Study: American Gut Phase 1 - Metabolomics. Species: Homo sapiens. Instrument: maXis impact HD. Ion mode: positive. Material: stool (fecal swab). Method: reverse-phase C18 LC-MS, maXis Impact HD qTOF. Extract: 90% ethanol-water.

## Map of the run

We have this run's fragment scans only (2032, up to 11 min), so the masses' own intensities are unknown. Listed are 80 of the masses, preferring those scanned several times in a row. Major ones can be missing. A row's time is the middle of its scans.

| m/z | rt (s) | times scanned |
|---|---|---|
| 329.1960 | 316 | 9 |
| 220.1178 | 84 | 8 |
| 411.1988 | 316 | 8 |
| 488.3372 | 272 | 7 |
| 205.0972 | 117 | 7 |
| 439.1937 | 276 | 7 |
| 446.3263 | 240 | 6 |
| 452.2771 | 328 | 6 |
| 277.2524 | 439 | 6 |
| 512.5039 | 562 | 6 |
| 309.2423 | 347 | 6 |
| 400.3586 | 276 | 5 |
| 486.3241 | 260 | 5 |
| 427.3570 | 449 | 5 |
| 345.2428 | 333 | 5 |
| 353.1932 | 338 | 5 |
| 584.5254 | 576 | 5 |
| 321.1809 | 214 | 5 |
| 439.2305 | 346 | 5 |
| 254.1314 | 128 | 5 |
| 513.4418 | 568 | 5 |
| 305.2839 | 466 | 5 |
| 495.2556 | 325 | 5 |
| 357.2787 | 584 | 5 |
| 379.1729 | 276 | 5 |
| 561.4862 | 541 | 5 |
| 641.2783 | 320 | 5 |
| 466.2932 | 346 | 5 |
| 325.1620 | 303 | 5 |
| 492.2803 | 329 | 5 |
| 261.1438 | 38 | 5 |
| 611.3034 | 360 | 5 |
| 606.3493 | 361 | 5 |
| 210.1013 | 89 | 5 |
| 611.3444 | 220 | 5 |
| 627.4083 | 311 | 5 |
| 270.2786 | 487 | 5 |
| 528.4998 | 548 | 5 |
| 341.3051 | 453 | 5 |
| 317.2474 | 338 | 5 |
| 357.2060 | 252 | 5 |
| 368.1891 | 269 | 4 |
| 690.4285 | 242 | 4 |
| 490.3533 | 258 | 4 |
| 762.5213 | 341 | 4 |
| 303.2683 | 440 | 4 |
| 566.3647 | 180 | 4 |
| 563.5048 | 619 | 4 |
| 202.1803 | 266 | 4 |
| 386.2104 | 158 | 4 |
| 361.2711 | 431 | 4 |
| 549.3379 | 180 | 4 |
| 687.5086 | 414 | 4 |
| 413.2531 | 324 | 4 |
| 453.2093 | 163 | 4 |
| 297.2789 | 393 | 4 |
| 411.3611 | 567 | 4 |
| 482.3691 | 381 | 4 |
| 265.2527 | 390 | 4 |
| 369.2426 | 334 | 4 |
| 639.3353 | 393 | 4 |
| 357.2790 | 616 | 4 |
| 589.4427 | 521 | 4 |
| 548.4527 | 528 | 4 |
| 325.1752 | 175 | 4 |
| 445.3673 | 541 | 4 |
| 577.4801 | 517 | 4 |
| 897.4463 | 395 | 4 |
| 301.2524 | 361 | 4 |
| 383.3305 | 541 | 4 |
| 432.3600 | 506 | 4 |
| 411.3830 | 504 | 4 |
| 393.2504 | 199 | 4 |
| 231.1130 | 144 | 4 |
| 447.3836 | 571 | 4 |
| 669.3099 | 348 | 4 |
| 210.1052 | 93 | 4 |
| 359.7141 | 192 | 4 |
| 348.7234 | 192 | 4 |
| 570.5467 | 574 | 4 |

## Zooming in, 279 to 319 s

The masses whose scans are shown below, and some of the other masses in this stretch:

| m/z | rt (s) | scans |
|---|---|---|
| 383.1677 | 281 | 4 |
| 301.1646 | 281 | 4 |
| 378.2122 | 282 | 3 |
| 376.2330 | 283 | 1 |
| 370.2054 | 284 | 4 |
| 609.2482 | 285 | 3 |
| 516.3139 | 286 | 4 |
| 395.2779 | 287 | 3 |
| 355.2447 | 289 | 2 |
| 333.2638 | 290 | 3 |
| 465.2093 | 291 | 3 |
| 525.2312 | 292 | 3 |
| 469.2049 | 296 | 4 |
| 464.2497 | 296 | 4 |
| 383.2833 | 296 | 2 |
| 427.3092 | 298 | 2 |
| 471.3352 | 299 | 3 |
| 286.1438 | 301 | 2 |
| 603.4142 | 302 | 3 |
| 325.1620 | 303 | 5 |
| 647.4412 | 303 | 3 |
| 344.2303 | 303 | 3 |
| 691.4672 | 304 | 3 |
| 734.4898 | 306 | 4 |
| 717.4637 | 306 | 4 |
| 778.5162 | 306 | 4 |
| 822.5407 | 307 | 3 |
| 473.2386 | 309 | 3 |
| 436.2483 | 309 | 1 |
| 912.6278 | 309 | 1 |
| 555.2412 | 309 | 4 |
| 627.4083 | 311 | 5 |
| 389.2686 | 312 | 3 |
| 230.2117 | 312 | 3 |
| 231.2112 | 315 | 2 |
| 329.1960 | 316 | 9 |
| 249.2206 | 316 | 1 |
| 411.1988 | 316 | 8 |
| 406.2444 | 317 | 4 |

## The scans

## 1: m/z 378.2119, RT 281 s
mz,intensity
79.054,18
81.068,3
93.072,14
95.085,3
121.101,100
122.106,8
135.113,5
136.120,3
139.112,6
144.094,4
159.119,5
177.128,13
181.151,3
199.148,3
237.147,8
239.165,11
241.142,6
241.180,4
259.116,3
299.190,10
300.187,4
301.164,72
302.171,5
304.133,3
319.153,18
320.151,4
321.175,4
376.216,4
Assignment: C17H32NO8+; most likely C17H28O8 as [M+NH4]+. No structure assigned. Likely class: Carboxylic acids and derivatives.
Assigned peaks:
  301.164 = C15H25O6+ loss of C2H7NO2
  241.142 = C13H21O4+
  239.165 = C14H23O3+
  237.147 = C14H21O3+
  177.128 = C12H17O+
  139.112 = C9H15O+
  121.101 = C9H13+
  79.054 = C6H7+
Structure candidates for C17H28O8 [M+NH4]+, most likely first:
  [5-acetyloxy-3,3-bis(2-acetyloxyethyl)pentyl] acetate, CC(=O)OCCC(CCOC(C)=O)(CCOC(C)=O)CCOC(C)=O 14%
  4,6,8-triacetyloxynonan-2-yl acetate, CC(=O)OC(C)CC(CC(CC(C)OC(C)=O)OC(C)=O)OC(C)=O 11%
  [(2R,3R,4R,5S)-3,4,5-triacetyloxynonan-2-yl] acetate, CCCCC(OC(C)=O)C(OC(C)=O)C(OC(C)=O)C(C)OC(C)=O 6%
  CC(=O)OCC(CCCCCC(COC(C)=O)OC(C)=O)OC(C)=O (in silico) 3%
  something else 66%

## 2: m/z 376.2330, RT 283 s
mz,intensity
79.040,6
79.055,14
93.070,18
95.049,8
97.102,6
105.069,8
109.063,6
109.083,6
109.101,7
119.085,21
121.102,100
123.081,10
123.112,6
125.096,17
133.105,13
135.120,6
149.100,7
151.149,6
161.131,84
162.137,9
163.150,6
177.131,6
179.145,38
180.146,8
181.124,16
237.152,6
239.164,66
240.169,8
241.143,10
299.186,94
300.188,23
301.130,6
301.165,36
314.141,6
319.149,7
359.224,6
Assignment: C18H34NO7+; most likely C18H30O7 as [M+NH4]+. No structure assigned.
Assigned peaks:
  301.165 = C15H25O6+ loss of C3H9NO
  299.186 = C16H27O5+ loss of C2H7NO2
  241.143 = C13H21O4+
  239.164 = C14H23O3+
  125.096 = C8H13O+
  123.081 = C8H11O+
  121.102 = C9H13+
  119.085 = C9H11+
  109.101 = C8H13+
  105.069 = C8H9+
  95.049 = C6H7O+
  93.070 = C7H9+
  79.040 = C2H7O3+

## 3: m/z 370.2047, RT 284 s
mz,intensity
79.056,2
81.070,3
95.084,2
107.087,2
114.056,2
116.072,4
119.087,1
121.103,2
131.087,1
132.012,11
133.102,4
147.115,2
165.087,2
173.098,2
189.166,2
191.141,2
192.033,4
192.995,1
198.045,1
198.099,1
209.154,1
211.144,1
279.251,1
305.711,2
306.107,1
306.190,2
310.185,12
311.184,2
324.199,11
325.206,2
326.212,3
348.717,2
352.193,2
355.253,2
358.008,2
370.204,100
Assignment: Ion formula probably C19H32NO4S+. This scan alone may not settle the call.

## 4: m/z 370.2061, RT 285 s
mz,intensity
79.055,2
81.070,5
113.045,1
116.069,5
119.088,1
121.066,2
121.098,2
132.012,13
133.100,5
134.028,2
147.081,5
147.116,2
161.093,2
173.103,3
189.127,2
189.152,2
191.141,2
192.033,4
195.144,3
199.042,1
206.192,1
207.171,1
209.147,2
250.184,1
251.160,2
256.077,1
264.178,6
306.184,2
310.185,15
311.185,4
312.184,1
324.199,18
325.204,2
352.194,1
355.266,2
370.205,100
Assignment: Ion formula probably C19H32NO4S+. This scan alone may not settle the call.
Assigned peaks:
  370.205 = precursor
  352.194 = C19H30NO3S+ loss of H2O
  324.199 = C18H30NO2S+ loss of CH2O2
  310.185 = C17H28NO2S+ loss of C2H4O2
  264.178 = C16H26NS+
  250.184 = C12H28NO2S+
  199.042 = C9H11O3S+
  192.033 = C6H10NO4S+
  189.152 = C13H19N+•
  189.127 = C13H17O+
  147.116 = C11H15+
  147.081 = C10H11O+
  132.012 = C4H6NO2S+
  81.070 = C6H9+
  79.055 = C6H7+

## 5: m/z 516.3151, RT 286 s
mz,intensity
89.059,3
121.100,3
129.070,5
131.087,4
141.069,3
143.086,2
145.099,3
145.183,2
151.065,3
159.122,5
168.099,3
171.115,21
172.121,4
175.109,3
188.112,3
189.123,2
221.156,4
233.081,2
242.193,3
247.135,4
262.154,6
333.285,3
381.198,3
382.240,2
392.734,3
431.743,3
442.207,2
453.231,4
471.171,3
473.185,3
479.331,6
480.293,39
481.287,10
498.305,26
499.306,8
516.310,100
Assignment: Neutral losses: H2O to 498.305, 2 H2O to 480.293. Small ions: 143.086 C11H11+, 129.070 C10H9+, 89.059 C4H9O2+.

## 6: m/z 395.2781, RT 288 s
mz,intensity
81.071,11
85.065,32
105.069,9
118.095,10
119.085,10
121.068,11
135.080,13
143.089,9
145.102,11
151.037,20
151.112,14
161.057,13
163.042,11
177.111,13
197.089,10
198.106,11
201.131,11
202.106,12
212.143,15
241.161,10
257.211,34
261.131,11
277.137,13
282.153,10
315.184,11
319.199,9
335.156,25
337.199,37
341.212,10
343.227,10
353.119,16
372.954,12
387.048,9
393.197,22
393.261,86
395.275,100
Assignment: Small ions: 151.112 C10H15O+, 119.085 C9H11+, 85.065 C5H9O+.

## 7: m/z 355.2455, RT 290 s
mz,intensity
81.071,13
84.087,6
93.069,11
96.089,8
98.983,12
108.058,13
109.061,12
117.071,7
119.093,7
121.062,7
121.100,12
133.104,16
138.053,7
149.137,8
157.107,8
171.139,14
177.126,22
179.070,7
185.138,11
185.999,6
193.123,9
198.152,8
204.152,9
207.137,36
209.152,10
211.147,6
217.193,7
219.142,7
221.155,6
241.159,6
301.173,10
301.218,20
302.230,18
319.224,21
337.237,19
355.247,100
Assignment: Composition C18H36NaO5+; not identified further. Another ion of the same compound would help confirm this.

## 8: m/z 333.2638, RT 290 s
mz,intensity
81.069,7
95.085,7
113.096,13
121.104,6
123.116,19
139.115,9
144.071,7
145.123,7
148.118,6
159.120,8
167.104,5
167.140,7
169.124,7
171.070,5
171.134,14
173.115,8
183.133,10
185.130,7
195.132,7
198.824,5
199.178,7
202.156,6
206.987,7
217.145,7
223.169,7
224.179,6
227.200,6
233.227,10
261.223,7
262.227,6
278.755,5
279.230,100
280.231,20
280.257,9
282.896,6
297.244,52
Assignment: C18H37O5+; most likely C18H36O5 as [M+H]+. No structure assigned.
Assigned peaks:
  297.244 = C18H33O3+ loss of 2 H2O
  279.230 = C18H31O2+ loss of 3 H2O
  261.223 = C18H29O+
  233.227 = C17H29+
  227.200 = C14H27O2+
  145.123 = C8H17O2+
  123.116 = C9H15+
  113.096 = C7H13O+
  95.085 = C7H11+
  81.069 = C6H9+
Structure candidates for C18H36O5 [M+H]+, most likely first:
  Isophloionolic acid, O=C(O)CCCCCCCC(O)C(O)CCCCCCCCO 15%
  9,10,12-trihydroxyoctadecanoic acid, CCCCCCC(O)CC(O)C(O)CCCCCCCC(=O)O 4%
  9,10,13-trihydroxystearic acid, CCCCCC(O)CCC(O)C(O)CCCCCCCC(=O)O 3%
  something else 78%

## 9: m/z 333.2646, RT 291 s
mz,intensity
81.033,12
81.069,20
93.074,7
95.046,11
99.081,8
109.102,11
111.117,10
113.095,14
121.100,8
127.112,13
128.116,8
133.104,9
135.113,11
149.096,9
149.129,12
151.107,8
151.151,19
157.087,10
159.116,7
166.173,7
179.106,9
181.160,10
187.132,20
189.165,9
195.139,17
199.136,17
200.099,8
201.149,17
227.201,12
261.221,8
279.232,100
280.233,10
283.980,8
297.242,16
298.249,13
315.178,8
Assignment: Composition C18H37O5+; not identified further. This scan alone may not settle the call.
Assigned peaks:
  297.242 = C18H33O3+ loss of 2 H2O
  279.232 = C18H31O2+ loss of 3 H2O
  261.221 = C18H29O+
  227.201 = C14H27O2+
  201.149 = C11H21O3+
  187.132 = C10H19O3+
  179.106 = C11H15O2+
  159.116 = C12H15+
  149.096 = C10H13O+
  127.112 = C8H15O+
  121.100 = C9H13+
  113.095 = C7H13O+
  111.117 = C8H15+
  109.102 = C8H13+
  99.081 = C6H11O+
  81.069 = C6H9+
  81.033 = C5H5O+
Structure candidates for C18H36O5 [M+H]+, most likely first:
  Isophloionolic acid, O=C(O)CCCCCCCC(O)C(O)CCCCCCCCO 13%
  9,10,12-trihydroxyoctadecanoic acid, CCCCCCC(O)CC(O)C(O)CCCCCCCC(=O)O 4%
  9,10,13-trihydroxystearic acid, CCCCCC(O)CCC(O)C(O)CCCCCCCC(=O)O 3%
  something else 80%

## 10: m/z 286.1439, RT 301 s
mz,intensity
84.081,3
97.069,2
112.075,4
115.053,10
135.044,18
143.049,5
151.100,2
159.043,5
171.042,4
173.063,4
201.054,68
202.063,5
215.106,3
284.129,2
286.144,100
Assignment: Tentative: Piperine (C17H19NO3, [M+H]+), O=C(C=CC=Cc1ccc2c(c1)OCO2)N1CCCCC1, or a close isomer. Belongs to Alkaloids and derivatives.
Assigned peaks:
  286.144 = precursor
  201.054 = C12H9O3+ loss of C5H11N
  159.043 = C10H7O2+
  143.049 = C10H7O+
  135.044 = C8H7O2+
  115.053 = C9H7+
  112.075 = C6H10NO+
  84.081 = C5H10N+

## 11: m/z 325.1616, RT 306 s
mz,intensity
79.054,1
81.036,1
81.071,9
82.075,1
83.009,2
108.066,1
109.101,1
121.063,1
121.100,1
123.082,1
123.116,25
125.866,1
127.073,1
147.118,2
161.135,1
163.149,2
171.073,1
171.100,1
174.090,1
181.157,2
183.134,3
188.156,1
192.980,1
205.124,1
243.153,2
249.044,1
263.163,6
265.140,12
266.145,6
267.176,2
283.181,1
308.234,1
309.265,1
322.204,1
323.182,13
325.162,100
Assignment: C15H26NaO6+; most likely C15H26O6 as [M+Na]+. No structure assigned.
Assigned peaks:
  325.162 = precursor
  265.140 = C13H22NaO4+ loss of C2H4O2
  263.163 = C14H24NaO3+ loss of CH2O3
  183.134 = C9H20NaO2+
  181.157 = C10H22NaO+
  163.149 = C12H19+
  123.116 = C9H15+
  121.100 = C9H13+
  81.071 = C6H9+
  79.054 = C6H7+
Structure candidates for C15H26O6 [M+Na]+, most likely first:
  2,2-bis(acetyloxymethyl)heptyl acetate, CCCCCC(COC(C)=O)(COC(C)=O)COC(C)=O 8%
  (3,6-diacetyloxy-2,4-dimethylheptyl) acetate, CC(=O)OCC(C)C(OC(C)=O)C(C)CC(C)OC(C)=O 8%
  something else 84%

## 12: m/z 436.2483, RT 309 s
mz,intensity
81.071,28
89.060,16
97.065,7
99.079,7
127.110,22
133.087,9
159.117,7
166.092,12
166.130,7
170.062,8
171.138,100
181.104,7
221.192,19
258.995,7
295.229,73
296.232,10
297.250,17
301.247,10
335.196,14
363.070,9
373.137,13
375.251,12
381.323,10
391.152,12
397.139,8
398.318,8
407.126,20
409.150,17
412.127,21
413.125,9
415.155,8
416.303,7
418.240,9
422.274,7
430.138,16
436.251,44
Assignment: Ion formula probably C27H34NO4+.

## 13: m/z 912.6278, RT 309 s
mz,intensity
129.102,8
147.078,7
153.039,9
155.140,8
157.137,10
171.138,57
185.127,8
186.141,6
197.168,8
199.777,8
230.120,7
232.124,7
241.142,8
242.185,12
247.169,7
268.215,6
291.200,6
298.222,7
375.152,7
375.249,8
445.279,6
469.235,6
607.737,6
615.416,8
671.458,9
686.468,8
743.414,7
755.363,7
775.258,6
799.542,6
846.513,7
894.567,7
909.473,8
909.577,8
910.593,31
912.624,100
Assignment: Ion formula probably C52H86N3O10+. Another ion of the same compound would help confirm this.
Assigned peaks:
  912.624 = precursor
  799.542 = C46H75N2O9+
  686.468 = C36H66N2O10+•
  671.458 = C36H65NO10+•
  615.416 = C36H57NO7+•
  445.279 = C23H41O8+
  375.249 = C18H35N2O6+
  375.152 = C16H25NO9+•
  247.169 = C16H23O2+
  242.185 = C12H24N3O2+
  241.142 = C13H21O4+
  232.124 = C18H16+•
  186.141 = C14H18+•
  185.127 = C9H17N2O2+
  171.138 = C10H19O2+
  153.039 = C4H9O6+
  129.102 = C6H13N2O+

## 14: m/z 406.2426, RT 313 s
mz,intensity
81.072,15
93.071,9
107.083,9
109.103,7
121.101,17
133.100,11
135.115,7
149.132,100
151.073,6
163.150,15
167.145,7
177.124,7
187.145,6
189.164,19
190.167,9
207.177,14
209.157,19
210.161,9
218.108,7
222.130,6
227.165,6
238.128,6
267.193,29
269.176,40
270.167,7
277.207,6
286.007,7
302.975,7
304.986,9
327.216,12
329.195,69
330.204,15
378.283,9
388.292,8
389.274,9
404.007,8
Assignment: C19H36NO8+; most likely C19H32O8 as [M+NH4]+. No structure assigned. Likely class: Carboxylic acids and derivatives.
Assigned peaks:
  329.195 = C17H29O6+ loss of C2H7NO2
  327.216 = C18H31O5+ loss of CH5NO3
  269.176 = C15H25O4+
  238.128 = C9H20NO6+
  227.165 = C13H23O3+
  189.164 = C14H21+
  149.132 = C11H17+
  121.101 = C9H13+
  93.071 = C7H9+

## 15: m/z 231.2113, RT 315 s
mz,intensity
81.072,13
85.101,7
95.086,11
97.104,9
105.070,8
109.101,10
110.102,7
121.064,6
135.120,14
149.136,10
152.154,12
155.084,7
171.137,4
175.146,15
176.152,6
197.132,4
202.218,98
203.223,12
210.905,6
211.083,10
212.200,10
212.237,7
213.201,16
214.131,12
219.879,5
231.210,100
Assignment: Composition C17H27+; not identified further. This scan alone may not settle the call.

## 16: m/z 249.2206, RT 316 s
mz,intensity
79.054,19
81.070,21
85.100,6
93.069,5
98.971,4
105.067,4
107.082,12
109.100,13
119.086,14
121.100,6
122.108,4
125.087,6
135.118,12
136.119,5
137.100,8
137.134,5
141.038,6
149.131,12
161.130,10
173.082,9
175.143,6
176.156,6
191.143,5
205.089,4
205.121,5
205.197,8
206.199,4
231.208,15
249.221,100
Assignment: Composition C17H29O+; not identified further.

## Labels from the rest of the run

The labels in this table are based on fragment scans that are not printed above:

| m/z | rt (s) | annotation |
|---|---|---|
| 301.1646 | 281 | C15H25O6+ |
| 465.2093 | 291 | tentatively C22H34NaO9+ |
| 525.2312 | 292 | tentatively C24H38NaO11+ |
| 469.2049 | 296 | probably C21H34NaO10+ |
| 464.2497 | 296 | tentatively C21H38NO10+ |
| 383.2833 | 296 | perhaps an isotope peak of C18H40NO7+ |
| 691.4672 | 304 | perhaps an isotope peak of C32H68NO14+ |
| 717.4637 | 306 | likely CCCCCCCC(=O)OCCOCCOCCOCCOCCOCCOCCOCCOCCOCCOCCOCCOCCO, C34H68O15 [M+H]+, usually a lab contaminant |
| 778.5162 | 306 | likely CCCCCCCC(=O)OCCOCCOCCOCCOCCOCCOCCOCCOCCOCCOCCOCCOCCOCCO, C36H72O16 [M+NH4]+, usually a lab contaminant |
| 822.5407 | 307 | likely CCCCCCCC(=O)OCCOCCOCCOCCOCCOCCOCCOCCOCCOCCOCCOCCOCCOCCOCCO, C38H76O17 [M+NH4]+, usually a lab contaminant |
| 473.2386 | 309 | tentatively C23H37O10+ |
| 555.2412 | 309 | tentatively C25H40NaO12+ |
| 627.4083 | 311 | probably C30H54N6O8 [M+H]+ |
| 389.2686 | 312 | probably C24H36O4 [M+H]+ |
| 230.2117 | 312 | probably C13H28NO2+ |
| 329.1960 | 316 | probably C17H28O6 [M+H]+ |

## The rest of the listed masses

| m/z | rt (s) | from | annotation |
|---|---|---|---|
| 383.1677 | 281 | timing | probably [M+Na]+ of the molecule that gives 378.2122 (C17H28O8) |
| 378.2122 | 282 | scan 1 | probably C17H28O8 [M+NH4]+ |
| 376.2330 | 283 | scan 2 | probably C18H30O7 [M+NH4]+ |
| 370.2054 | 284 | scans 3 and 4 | tentatively C19H32NO4S+ |
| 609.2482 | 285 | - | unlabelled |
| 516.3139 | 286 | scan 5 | unlabelled |
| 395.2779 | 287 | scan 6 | unlabelled |
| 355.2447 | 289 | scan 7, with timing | probably [M+Na]+ of the molecule that gives 333.2638 (C18H36O5) |
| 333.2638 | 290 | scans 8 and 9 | probably C18H36O5 [M+H]+ |
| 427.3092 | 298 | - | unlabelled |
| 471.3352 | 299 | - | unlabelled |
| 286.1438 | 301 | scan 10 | tentatively Piperine or an isomer, C17H19NO3 [M+H]+ |
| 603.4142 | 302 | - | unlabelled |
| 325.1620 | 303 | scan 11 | probably C15H26O6 [M+Na]+ |
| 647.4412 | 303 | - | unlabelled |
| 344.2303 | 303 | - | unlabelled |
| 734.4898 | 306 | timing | probably [M+NH4]+ of the molecule that gives 717.4637 (C34H68O15), usually a lab contaminant |
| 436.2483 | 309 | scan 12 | tentatively C27H34NO4+ |
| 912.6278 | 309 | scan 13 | tentatively C52H86N3O10+ |
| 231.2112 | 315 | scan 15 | probably C17H27+ |
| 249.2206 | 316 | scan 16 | probably C17H29O+ |
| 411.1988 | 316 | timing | probably [M+Na]+ of the molecule that gives 406.2444 (C19H32O8) |
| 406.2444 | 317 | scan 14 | probably C19H32O8 [M+NH4]+ |

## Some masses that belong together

- At 282 s, 2 masses probably come from one molecule, C17H28O8: 378.2122 [M+NH4]+ and 383.1677 [M+Na]+.
- At 290 s, 2 masses probably come from one molecule, C18H36O5: 333.2638 [M+H]+ and 355.2447 [M+Na]+.
- At 306 s, 2 masses probably come from one molecule, likely CCCCCCCC(=O)OCCOCCOCCOCCOCCOCCOCCOCCOCCOCCOCCOCCOCCO (C34H68O15), usually a lab contaminant: 717.4637 [M+H]+ and 734.4898 [M+NH4]+.
- At 317 s, 2 masses probably come from one molecule, C19H32O8: 406.2444 [M+NH4]+ and 411.1988 [M+Na]+.